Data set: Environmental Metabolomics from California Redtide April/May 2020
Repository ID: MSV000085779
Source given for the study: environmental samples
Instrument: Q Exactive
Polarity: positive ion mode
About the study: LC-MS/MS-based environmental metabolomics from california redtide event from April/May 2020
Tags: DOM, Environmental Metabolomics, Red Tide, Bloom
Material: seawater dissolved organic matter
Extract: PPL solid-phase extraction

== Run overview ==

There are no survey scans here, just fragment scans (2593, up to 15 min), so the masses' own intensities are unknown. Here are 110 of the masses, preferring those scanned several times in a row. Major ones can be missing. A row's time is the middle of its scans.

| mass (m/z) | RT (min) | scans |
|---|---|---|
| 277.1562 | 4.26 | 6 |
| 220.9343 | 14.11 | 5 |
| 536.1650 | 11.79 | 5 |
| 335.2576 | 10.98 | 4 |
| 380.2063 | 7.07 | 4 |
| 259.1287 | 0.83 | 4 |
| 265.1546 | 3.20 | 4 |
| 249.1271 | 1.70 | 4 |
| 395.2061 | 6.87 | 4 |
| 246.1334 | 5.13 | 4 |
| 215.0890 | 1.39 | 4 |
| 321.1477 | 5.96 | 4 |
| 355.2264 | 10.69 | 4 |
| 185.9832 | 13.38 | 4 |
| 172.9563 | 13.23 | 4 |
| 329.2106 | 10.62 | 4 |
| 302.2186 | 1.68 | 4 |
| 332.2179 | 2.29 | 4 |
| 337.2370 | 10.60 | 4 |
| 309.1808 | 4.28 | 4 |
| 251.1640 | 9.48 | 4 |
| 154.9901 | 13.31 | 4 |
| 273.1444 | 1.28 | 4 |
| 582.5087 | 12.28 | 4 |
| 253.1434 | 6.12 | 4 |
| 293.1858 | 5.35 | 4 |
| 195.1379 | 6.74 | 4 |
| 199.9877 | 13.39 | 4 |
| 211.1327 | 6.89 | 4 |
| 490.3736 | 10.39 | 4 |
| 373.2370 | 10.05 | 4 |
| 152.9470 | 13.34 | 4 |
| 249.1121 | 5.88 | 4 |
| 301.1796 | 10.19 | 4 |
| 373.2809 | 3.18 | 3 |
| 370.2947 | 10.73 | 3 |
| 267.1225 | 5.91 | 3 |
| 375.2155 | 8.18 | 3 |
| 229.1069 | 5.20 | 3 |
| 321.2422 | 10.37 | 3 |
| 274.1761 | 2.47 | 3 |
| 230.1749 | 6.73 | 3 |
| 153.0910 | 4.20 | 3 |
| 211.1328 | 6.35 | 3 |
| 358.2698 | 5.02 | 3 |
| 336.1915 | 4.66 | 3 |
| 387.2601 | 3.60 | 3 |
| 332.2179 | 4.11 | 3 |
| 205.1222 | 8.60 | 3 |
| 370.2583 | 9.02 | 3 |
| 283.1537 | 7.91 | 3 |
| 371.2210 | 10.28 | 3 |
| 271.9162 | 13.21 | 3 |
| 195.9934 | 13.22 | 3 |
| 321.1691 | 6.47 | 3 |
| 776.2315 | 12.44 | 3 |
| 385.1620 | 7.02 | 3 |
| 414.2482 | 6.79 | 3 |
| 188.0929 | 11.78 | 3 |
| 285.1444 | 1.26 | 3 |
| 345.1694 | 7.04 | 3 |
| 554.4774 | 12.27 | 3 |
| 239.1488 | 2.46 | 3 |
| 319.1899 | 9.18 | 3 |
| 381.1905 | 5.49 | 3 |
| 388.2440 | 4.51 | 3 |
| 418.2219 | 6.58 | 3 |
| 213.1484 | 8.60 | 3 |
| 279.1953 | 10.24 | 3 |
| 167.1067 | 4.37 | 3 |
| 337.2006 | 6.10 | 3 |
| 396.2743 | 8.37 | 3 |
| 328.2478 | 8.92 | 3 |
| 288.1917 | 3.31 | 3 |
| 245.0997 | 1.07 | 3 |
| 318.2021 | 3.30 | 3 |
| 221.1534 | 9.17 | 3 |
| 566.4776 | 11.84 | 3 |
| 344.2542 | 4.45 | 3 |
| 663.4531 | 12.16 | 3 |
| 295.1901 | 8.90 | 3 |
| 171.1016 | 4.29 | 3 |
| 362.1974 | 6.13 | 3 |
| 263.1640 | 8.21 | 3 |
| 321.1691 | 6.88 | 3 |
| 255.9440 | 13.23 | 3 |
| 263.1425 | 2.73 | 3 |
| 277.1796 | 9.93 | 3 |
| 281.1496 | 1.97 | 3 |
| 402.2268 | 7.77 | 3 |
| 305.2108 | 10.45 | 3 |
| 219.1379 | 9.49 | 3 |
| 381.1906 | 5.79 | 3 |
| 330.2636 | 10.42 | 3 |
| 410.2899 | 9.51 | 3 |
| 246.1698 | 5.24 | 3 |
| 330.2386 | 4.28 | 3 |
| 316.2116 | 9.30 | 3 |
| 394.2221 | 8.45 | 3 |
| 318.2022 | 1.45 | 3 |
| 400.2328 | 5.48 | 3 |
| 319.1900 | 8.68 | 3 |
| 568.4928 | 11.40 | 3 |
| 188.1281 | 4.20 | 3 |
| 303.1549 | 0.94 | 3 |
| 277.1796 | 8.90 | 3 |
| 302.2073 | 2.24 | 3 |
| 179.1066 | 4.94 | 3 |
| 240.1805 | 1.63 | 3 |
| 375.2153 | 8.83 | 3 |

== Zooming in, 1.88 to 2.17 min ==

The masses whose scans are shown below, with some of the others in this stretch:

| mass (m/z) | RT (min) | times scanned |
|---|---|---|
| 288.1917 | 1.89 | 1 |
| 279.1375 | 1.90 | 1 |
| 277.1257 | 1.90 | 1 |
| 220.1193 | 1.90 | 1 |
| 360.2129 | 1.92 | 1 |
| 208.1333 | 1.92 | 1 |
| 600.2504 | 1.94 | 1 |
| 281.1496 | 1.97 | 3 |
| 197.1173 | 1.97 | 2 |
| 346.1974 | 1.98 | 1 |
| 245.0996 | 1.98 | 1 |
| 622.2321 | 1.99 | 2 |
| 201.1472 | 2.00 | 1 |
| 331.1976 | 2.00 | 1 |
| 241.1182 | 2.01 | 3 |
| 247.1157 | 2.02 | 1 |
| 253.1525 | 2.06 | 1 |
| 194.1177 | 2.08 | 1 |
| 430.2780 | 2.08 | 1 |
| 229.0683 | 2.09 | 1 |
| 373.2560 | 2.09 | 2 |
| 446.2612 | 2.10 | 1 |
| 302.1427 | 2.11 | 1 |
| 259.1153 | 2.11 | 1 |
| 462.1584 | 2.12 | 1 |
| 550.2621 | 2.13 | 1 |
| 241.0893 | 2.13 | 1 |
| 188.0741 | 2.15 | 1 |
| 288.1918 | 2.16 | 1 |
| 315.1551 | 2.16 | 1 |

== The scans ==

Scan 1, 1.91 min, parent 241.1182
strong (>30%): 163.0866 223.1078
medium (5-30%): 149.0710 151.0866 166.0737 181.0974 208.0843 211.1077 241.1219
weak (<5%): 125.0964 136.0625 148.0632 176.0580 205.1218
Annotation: C11H17N2O4+; most likely C11H16N2O4 as [M+H]+. No structure assigned.
Assigned peaks: 149.0710 C8H9N2O+ (loss of C3H8O3); 151.0866 C8H11N2O+ (loss of C3H6O3); 163.0866 C9H11N2O+ (loss of C2H6O3); 181.0974 C9H13N2O2+ (loss of C2H4O2); 208.0843 C10H12N2O3+•; 211.1077 C10H15N2O3+ (loss of CH2O); 223.1078 C11H15N2O3+ (loss of H2O)

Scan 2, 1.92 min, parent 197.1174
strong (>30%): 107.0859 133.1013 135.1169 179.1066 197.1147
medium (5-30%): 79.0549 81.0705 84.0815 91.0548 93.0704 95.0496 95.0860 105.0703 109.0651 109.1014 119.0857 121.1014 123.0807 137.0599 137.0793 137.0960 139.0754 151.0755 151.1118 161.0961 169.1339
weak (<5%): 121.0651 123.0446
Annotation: Level 2: Loliolide | C11H16O3 | [M+H]+ | C1(C)(C)CC(O)CC2(C)OC(=O)C=C12 Stereochemistry is not determined. Belongs to Benzofurans.
Assigned peaks: 79.0549 C6H7+ (loss of C5H10O3); 81.0705 C6H9+ (loss of C5H8O3); 91.0548 C7H7+ (loss of C4H10O3); 93.0704 C7H9+ (loss of C4H8O3); 95.0496 C6H7O+ (loss of C5H10O2); 95.0860 C7H11+ (loss of C4H6O3); 105.0703 C8H9+ (loss of C3H8O3); 107.0859 C8H11+ (loss of C3H6O3); 109.0651 C7H9O+ (loss of C4H8O2); 109.1014 C8H13+ (loss of C3H4O3); 119.0857 C9H11+ (loss of C2H6O3); 121.0651 C8H9O+ (loss of C3H8O2); 123.0446 C7H7O2+ (loss of C4H10O); 123.0807 C8H11O+ (loss of C3H6O2); 135.1169 C10H15+ (loss of CH2O3); 137.0599 C8H9O2+ (loss of C3H8O); 137.0960 C9H13O+ (loss of C2H4O2); 151.0755 C9H11O2+ (loss of C2H6O); 151.1118 C10H15O+ (loss of CH2O2); 161.0961 C11H13O+ (loss of 2 H2O); 179.1066 C11H15O2+ (loss of H2O)

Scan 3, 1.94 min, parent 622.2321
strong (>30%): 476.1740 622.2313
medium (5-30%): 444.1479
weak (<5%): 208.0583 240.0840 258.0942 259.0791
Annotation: C24H41NNaO16+; most likely C24H41NO16 as [M+Na]+. No structure assigned. Class: Organooxygen compounds.
Assigned peaks: 259.0791 C9H16NaO7+; 444.1479 C17H27NNaO11+ (loss of C7H14O5); 476.1740 C18H31NNaO12+ (loss of C6H10O4); 622.2313 C24H41NNaO16+ precursor

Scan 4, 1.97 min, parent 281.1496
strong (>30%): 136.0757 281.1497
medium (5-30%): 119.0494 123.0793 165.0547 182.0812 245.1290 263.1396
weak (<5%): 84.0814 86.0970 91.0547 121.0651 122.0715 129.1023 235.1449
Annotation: C14H21N2O4+; most likely C14H20N2O4 as [M+H]+. No structure assigned. Class: Carboxylic acids and derivatives.
Ranked candidates for C14H20N2O4 [M+H]+: 13% Val-Tyr, CC(C)C(N)C(=O)NC(Cc1ccc(O)cc1)C(=O)O; 9% 2-(5-aminopentanoylamino)-3-(4-hydroxyphenyl)propanoic acid, NCCCCC(=O)NC(Cc1ccc(O)cc1)C(=O)O; 6% Tyrosyl-Valine, CC(C)C(NC(=O)C(N)Cc1ccc(O)cc1)C(=O)O; 72% not listed
Assigned peaks: 91.0547 C7H7+ (loss of C7H14N2O4); 119.0494 C8H7O+ (loss of C6H14N2O3); 136.0757 C8H10NO+ (loss of C6H11NO3); 165.0547 C9H9O3+ (loss of C5H12N2O); 182.0812 C9H12NO3+ (loss of C5H9NO); 245.1290 C14H17N2O2+ (loss of 2 H2O); 263.1396 C14H19N2O3+ (loss of H2O); 281.1497 C14H21N2O4+ precursor

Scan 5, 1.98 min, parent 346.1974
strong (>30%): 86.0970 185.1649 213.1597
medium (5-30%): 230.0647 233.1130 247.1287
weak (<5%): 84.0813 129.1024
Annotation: C15H28N3O6+; most likely C15H27N3O6 as [M+H]+. No structure assigned. Class: Polypeptides.
Assigned peaks: 84.0813 C5H10N+; 86.0970 C5H12N+; 129.1024 C6H13N2O+; 185.1649 C10H21N2O+ (loss of C5H7NO5); 213.1597 C11H21N2O2+ (loss of C4H7NO4); 233.1130 C9H17N2O5+ (loss of C6H11NO); 247.1287 C10H19N2O5+ (loss of C5H9NO)

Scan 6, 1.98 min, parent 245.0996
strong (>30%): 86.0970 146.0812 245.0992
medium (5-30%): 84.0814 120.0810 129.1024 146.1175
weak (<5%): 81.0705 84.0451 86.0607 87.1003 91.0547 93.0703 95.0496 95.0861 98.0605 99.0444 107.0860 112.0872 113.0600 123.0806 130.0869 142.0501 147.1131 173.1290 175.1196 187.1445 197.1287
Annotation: By mass alone: 129.1024 C6H13N2O+, 120.0810 C8H10N+, 107.0860 C8H11+, 98.0605 C5H8NO+, 95.0861 C7H11+, 93.0703 C7H9+, 91.0547 C7H7+, 86.0970 C5H12N+, 86.0607 C4H8NO+, 84.0814 C5H10N+, 84.0451 C4H6NO+, 81.0705 C6H9+. Often a marker: 120.0810 (phenylalanine immonium), 86.0970 (leucine or isoleucine immonium), 84.0814 (lysine or pipecolate immonium); isomers are possible.

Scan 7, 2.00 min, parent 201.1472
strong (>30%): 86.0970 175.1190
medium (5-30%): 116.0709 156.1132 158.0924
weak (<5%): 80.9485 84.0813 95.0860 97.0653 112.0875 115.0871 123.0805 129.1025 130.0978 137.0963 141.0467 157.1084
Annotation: By mass alone: 158.0924 C6H12N3O2+, 156.1132 C7H14N3O+.

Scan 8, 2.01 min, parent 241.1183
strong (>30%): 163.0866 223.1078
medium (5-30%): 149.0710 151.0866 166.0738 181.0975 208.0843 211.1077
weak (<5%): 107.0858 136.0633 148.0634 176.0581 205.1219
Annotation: C11H17N2O4+; most likely C11H16N2O4 as [M+H]+. No structure assigned.
Assigned peaks: 149.0710 C8H9N2O+ (loss of C3H8O3); 151.0866 C8H11N2O+ (loss of C3H6O3); 163.0866 C9H11N2O+ (loss of C2H6O3); 181.0975 C9H13N2O2+ (loss of C2H4O2); 208.0843 C10H12N2O3+•; 211.1077 C10H15N2O3+ (loss of CH2O); 223.1078 C11H15N2O3+ (loss of H2O)

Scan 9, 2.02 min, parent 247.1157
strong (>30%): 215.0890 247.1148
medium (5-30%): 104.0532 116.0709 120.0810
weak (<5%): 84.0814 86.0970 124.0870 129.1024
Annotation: Losses from the precursor: CH4O to 215.0890. By mass alone: 120.0810 C8H10N+, 116.0709 C5H10NO2+.

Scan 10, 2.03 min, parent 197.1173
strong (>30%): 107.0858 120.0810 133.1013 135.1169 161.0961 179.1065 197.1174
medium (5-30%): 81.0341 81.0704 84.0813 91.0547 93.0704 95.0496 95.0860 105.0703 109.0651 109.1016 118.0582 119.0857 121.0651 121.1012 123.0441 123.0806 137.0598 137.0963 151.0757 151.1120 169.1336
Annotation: [M+H]+ of C11H16O3. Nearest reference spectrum Loliolide, CC1(C)CC(O)CC2(C)OC(=O)C=C12; the fit is partial, so an isomer is as likely. Class: Organoheterocyclic compounds > Benzofurans.
Assigned peaks: 81.0704 C6H9+ (loss of C5H8O3); 91.0547 C7H7+ (loss of C4H10O3); 93.0704 C7H9+ (loss of C4H8O3); 95.0496 C6H7O+ (loss of C5H10O2); 95.0860 C7H11+ (loss of C4H6O3); 105.0703 C8H9+ (loss of C3H8O3); 107.0858 C8H11+ (loss of C3H6O3); 109.0651 C7H9O+ (loss of C4H8O2); 109.1016 C8H13+ (loss of C3H4O3); 119.0857 C9H11+ (loss of C2H6O3); 121.0651 C8H9O+ (loss of C3H8O2); 123.0441 C7H7O2+ (loss of C4H10O); 123.0806 C8H11O+ (loss of C3H6O2); 135.1169 C10H15+ (loss of CH2O3); 137.0598 C8H9O2+ (loss of C3H8O); 137.0963 C9H13O+ (loss of C2H4O2); 151.0757 C9H11O2+ (loss of C2H6O); 151.1120 C10H15O+ (loss of CH2O2); 161.0961 C11H13O+ (loss of 2 H2O); 179.1065 C11H15O2+ (loss of H2O); 197.1174 C11H17O3+ precursor

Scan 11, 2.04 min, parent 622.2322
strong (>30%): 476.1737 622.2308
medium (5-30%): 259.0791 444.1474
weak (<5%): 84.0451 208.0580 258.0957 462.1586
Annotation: C24H41NNaO16+; most likely C24H41NO16 as [M+Na]+. No structure assigned. Class: Organooxygen compounds.
Assigned peaks: 258.0957 C9H17NNaO6+; 259.0791 C9H16NaO7+; 444.1474 C17H27NNaO11+ (loss of C7H14O5); 476.1737 C18H31NNaO12+ (loss of C6H10O4); 622.2308 C24H41NNaO16+ precursor

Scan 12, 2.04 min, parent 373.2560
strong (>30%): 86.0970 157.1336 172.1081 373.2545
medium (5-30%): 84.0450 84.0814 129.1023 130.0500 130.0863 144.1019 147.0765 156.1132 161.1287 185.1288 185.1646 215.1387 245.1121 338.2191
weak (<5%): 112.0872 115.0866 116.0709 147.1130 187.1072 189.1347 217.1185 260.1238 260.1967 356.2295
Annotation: C16H33N6O4+; most likely C16H32N6O4 as [M+H]+. No structure assigned. Class: Polypeptides.
Assigned peaks: 84.0450 C4H6NO+; 84.0814 C5H10N+; 86.0970 C5H12N+; 112.0872 C5H10N3+; 115.0866 C5H11N2O+; 116.0709 C5H10NO2+; 129.1023 C6H13N2O+; 130.0500 C5H8NO3+; 130.0863 C6H12NO2+; 144.1019 C7H14NO2+; 147.0765 C5H11N2O3+; 147.1130 C6H15N2O2+; 156.1132 C7H14N3O+; 157.1336 C8H17N2O+; 161.1287 C7H17N2O2+; 172.1081 C7H14N3O2+; 185.1288 C9H17N2O2+ (loss of C7H16N4O2); 185.1646 C10H21N2O+ (loss of C6H12N4O3); 187.1072 C8H15N2O3+ (loss of C8H18N4O); 189.1347 C7H17N4O2+ (loss of C9H16N2O2); 215.1387 C10H19N2O3+ (loss of C6H14N4O); 217.1185 C9H17N2O4+ (loss of C7H16N4); 260.1967 C12H26N3O3+ (loss of C4H7N3O); 338.2191 C16H28N5O3+ (loss of H2O + NH3); 356.2295 C16H30N5O4+ (loss of NH3); 373.2545 C16H33N6O4+ precursor

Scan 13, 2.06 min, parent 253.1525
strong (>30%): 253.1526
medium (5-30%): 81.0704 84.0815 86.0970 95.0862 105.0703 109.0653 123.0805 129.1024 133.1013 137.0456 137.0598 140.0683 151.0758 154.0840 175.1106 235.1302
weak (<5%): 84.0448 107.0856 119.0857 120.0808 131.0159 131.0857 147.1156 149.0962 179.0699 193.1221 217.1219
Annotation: By mass alone: 129.1024 C6H13N2O+, 95.0862 C7H11+, 86.0970 C5H12N+, 84.0815 C5H10N+, 84.0448 C4H6NO+, 81.0704 C6H9+. Often a marker: 86.0970 (leucine or isoleucine immonium), 84.0815 (lysine or pipecolate immonium), 84.0448 (glutamate or glutamine fragment); isomers are possible.

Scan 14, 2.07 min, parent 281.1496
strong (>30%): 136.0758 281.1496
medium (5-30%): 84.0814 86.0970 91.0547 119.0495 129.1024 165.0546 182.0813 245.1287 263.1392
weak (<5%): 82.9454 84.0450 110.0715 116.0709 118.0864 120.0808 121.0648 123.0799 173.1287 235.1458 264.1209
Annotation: C14H21N2O4+; most likely C14H20N2O4 as [M+H]+. No structure assigned. Class: Carboxylic acids and derivatives.
Assigned peaks: 84.0814 C5H10N+ (loss of C9H11NO4); 86.0970 C5H12N+ (loss of C9H9NO4); 91.0547 C7H7+ (loss of C7H14N2O4); 119.0495 C8H7O+ (loss of C6H14N2O3); 129.1024 C6H13N2O+ (loss of C8H8O3); 136.0758 C8H10NO+ (loss of C6H11NO3); 165.0546 C9H9O3+ (loss of C5H12N2O); 182.0813 C9H12NO3+ (loss of C5H9NO); 245.1287 C14H17N2O2+ (loss of 2 H2O); 263.1392 C14H19N2O3+ (loss of H2O); 281.1496 C14H21N2O4+ precursor

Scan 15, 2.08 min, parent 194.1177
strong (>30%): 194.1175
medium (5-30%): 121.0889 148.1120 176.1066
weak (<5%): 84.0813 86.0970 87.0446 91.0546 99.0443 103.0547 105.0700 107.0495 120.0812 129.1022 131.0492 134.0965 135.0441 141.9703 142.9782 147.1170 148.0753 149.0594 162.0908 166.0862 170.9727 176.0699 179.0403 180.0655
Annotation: C11H16NO2+; most likely C11H15NO2 as [M+H]+. No structure assigned.
Ranked candidates for C11H15NO2 [M+H]+: 34% N,N-Dimethyl-phenylalanine, CN(C)C(Cc1ccccc1)C(=O)O; 66% not listed
Assigned peaks: 84.0813 C5H10N+ (loss of C6H6O2); 86.0970 C5H12N+ (loss of C6H4O2); 87.0446 C4H7O2+ (loss of C7H9N); 91.0546 C7H7+ (loss of C4H9NO2); 99.0443 C5H7O2+ (loss of C6H9N); 103.0547 C8H7+ (loss of C3H9NO2); 105.0700 C8H9+ (loss of C3H7NO2); 107.0495 C7H7O+ (loss of C4H9NO); 120.0812 C8H10N+ (loss of C3H6O2); 131.0492 C9H7O+; 134.0965 C9H12N+ (loss of C2H4O2); 135.0441 C8H7O2+ (loss of C3H9N); 148.0753 C9H10NO+ (loss of C2H6O); 148.1120 C10H14N+ (loss of CH2O2); 149.0594 C9H9O2+ (loss of C2H7N); 162.0908 C10H12NO+ (loss of CH4O); 166.0862 C9H12NO2+ (loss of C2H4); 176.1066 C11H14NO+ (loss of H2O); 194.1175 C11H16NO2+ precursor

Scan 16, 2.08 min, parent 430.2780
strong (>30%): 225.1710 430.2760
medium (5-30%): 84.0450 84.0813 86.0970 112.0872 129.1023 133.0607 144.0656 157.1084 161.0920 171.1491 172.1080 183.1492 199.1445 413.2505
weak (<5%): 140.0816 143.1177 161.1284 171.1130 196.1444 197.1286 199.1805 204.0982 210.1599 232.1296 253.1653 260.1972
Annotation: By mass alone: 172.1080 C7H14N3O2+, 171.1491 C9H19N2O+, 171.1130 C8H15N2O2+, 161.1284 C7H17N2O2+, 161.0920 C6H13N2O3+, 157.1084 C6H13N4O+, 144.0656 C6H10NO3+, 143.1177 C7H15N2O+, 140.0816 C6H10N3O+, 129.1023 C6H13N2O+, 112.0872 C5H10N3+, 86.0970 C5H12N+, 84.0813 C5H10N+, 84.0450 C4H6NO+. Often a marker: 86.0970 (leucine or isoleucine immonium), 84.0813 (lysine or pipecolate immonium), 84.0450 (glutamate or glutamine fragment); isomers are possible.

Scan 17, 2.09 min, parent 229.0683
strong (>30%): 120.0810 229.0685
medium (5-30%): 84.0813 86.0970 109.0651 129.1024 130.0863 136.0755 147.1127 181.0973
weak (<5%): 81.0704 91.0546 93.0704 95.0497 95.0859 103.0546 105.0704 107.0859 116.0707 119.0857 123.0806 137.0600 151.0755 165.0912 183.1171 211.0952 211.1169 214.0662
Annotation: By mass alone: 136.0755 C8H10NO+, 105.0704 C8H9+, 103.0546 C8H7+, 91.0546 C7H7+. Often a marker: 136.0755 (tyrosine immonium); isomers are possible.

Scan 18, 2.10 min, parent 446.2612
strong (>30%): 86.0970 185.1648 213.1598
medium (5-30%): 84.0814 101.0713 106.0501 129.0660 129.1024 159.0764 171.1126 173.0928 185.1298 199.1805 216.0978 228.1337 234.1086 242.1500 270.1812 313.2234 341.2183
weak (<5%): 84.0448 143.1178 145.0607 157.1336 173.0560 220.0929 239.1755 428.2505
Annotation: C19H36N5O7+; most likely C19H35N5O7 as [M+H]+. No structure assigned. Class: Polypeptides.
Assigned peaks: 84.0448 C4H6NO+; 84.0814 C5H10N+; 86.0970 C5H12N+; 101.0713 C4H9N2O+; 106.0501 C3H8NO3+; 129.0660 C5H9N2O2+; 129.1024 C6H13N2O+; 143.1178 C7H15N2O+; 157.1336 C8H17N2O+; 159.0764 C6H11N2O3+; 171.1126 C8H15N2O2+; 173.0560 C6H9N2O4+; 173.0928 C7H13N2O3+; 185.1648 C10H21N2O+; 199.1805 C11H23N2O+; 213.1598 C11H21N2O2+; 216.0978 C8H14N3O4+; 228.1337 C10H18N3O3+; 234.1086 C8H16N3O5+; 242.1500 C11H20N3O3+; 270.1812 C13H24N3O3+ (loss of C6H12N2O4); 313.2234 C15H29N4O3+ (loss of C4H7NO4); 341.2183 C16H29N4O4+ (loss of C3H7NO3); 428.2505 C19H34N5O6+ (loss of H2O)

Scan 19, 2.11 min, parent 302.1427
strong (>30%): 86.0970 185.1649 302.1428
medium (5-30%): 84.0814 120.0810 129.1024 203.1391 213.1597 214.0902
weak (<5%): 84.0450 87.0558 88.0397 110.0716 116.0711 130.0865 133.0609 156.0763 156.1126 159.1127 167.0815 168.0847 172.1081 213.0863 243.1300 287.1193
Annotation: By mass alone: 120.0810 C8H10N+, 86.0970 C5H12N+, 84.0814 C5H10N+. Often a marker: 86.0970 (leucine or isoleucine immonium), 84.0814 (lysine or pipecolate immonium); isomers are possible.

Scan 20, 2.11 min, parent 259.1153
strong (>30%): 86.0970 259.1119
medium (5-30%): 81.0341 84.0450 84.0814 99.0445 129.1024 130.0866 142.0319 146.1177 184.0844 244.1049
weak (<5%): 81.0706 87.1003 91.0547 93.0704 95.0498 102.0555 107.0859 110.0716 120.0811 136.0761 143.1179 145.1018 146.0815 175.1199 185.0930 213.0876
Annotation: By mass alone: 130.0866 C6H12NO2+, 129.1024 C6H13N2O+, 86.0970 C5H12N+, 84.0814 C5H10N+, 84.0450 C4H6NO+, 81.0341 C5H5O+. Often a marker: 86.0970 (leucine or isoleucine immonium), 84.0814 (lysine or pipecolate immonium); isomers are possible.

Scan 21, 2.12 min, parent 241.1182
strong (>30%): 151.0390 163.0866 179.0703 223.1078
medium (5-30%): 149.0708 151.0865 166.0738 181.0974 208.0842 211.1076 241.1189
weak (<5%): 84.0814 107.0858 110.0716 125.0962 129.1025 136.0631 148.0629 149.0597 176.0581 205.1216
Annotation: C11H17N2O4+; most likely C11H16N2O4 as [M+H]+. No structure assigned. Class: Benzene and substituted derivatives.
Assigned peaks: 149.0708 C8H9N2O+ (loss of C3H8O3); 151.0390 C8H7O3+ (loss of C3H10N2O); 151.0865 C8H11N2O+ (loss of C3H6O3); 163.0866 C9H11N2O+ (loss of C2H6O3); 179.0703 C10H11O3+ (loss of CH6N2O); 181.0974 C9H13N2O2+ (loss of C2H4O2); 208.0842 C10H12N2O3+•; 211.1076 C10H15N2O3+ (loss of CH2O); 223.1078 C11H15N2O3+ (loss of H2O); 241.1189 C11H17N2O4+ precursor

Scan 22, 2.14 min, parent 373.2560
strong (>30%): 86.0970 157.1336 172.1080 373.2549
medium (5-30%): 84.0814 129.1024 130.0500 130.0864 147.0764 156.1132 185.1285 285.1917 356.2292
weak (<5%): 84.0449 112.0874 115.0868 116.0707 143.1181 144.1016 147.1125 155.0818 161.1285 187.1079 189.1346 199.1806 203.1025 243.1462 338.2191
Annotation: C16H33N6O4+; most likely C16H32N6O4 as [M+H]+. No structure assigned. Class: Polypeptides.
Assigned peaks: 84.0449 C4H6NO+; 84.0814 C5H10N+; 86.0970 C5H12N+; 112.0874 C5H10N3+; 115.0868 C5H11N2O+; 116.0707 C5H10NO2+; 129.1024 C6H13N2O+; 130.0500 C5H8NO3+; 130.0864 C6H12NO2+; 143.1181 C7H15N2O+; 144.1016 C7H14NO2+; 147.0764 C5H11N2O3+; 147.1125 C6H15N2O2+; 156.1132 C7H14N3O+; 157.1336 C8H17N2O+; 161.1285 C7H17N2O2+; 172.1080 C7H14N3O2+; 185.1285 C9H17N2O2+ (loss of C7H16N4O2); 189.1346 C7H17N4O2+ (loss of C9H16N2O2); 199.1806 C11H23N2O+ (loss of C5H10N4O3); 243.1462 C10H19N4O3+ (loss of C6H14N2O); 285.1917 C13H25N4O3+ (loss of C3H8N2O); 338.2191 C16H28N5O3+ (loss of H2O + NH3); 356.2292 C16H30N5O4+ (loss of NH3); 373.2549 C16H33N6O4+ precursor

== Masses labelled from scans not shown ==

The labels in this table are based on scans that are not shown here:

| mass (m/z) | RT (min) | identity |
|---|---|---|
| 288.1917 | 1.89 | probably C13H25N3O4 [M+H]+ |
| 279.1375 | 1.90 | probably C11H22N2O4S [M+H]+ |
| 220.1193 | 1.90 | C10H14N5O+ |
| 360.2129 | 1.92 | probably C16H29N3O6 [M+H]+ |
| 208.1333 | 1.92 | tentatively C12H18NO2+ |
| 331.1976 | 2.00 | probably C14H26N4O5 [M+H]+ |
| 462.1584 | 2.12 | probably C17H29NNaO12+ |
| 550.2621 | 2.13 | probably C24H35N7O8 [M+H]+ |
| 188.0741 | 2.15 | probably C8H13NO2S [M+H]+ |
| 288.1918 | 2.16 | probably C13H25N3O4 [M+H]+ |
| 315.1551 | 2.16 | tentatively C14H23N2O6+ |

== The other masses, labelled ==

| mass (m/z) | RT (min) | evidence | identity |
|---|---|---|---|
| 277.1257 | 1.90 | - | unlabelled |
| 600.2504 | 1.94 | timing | probably [M+H]+ of the molecule that gives 622.2321 (C24H41NO16) |
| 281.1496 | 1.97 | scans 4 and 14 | probably C14H20N2O4 [M+H]+ |
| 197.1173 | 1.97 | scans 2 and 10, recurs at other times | putatively Loliolide, C11H16O3 [M+H]+ (perhaps background, or a peak's tail) |
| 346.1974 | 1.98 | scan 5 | probably C15H27N3O6 [M+H]+ |
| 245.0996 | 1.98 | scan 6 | unlabelled |
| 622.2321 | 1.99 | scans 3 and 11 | probably C24H41NO16 [M+Na]+ |
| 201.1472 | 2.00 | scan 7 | unlabelled |
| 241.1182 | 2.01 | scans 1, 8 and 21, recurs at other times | probably C11H16N2O4 [M+H]+ (perhaps background, or a peak's tail) |
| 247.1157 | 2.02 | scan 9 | unlabelled |
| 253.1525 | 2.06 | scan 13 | unlabelled |
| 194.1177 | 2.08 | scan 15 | probably C11H15NO2 [M+H]+ |
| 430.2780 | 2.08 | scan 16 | unlabelled |
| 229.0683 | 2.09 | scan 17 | unlabelled |
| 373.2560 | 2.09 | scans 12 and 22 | probably C16H32N6O4 [M+H]+ |
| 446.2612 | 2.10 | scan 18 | probably C19H35N5O7 [M+H]+ |
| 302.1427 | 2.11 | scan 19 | unlabelled |
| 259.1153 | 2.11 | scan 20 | unlabelled |
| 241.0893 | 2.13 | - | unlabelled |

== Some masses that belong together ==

- At 1.99 min, 2 masses probably come from one molecule, C24H41NO16: 622.2321 [M+Na]+ and 600.2504 [M+H]+.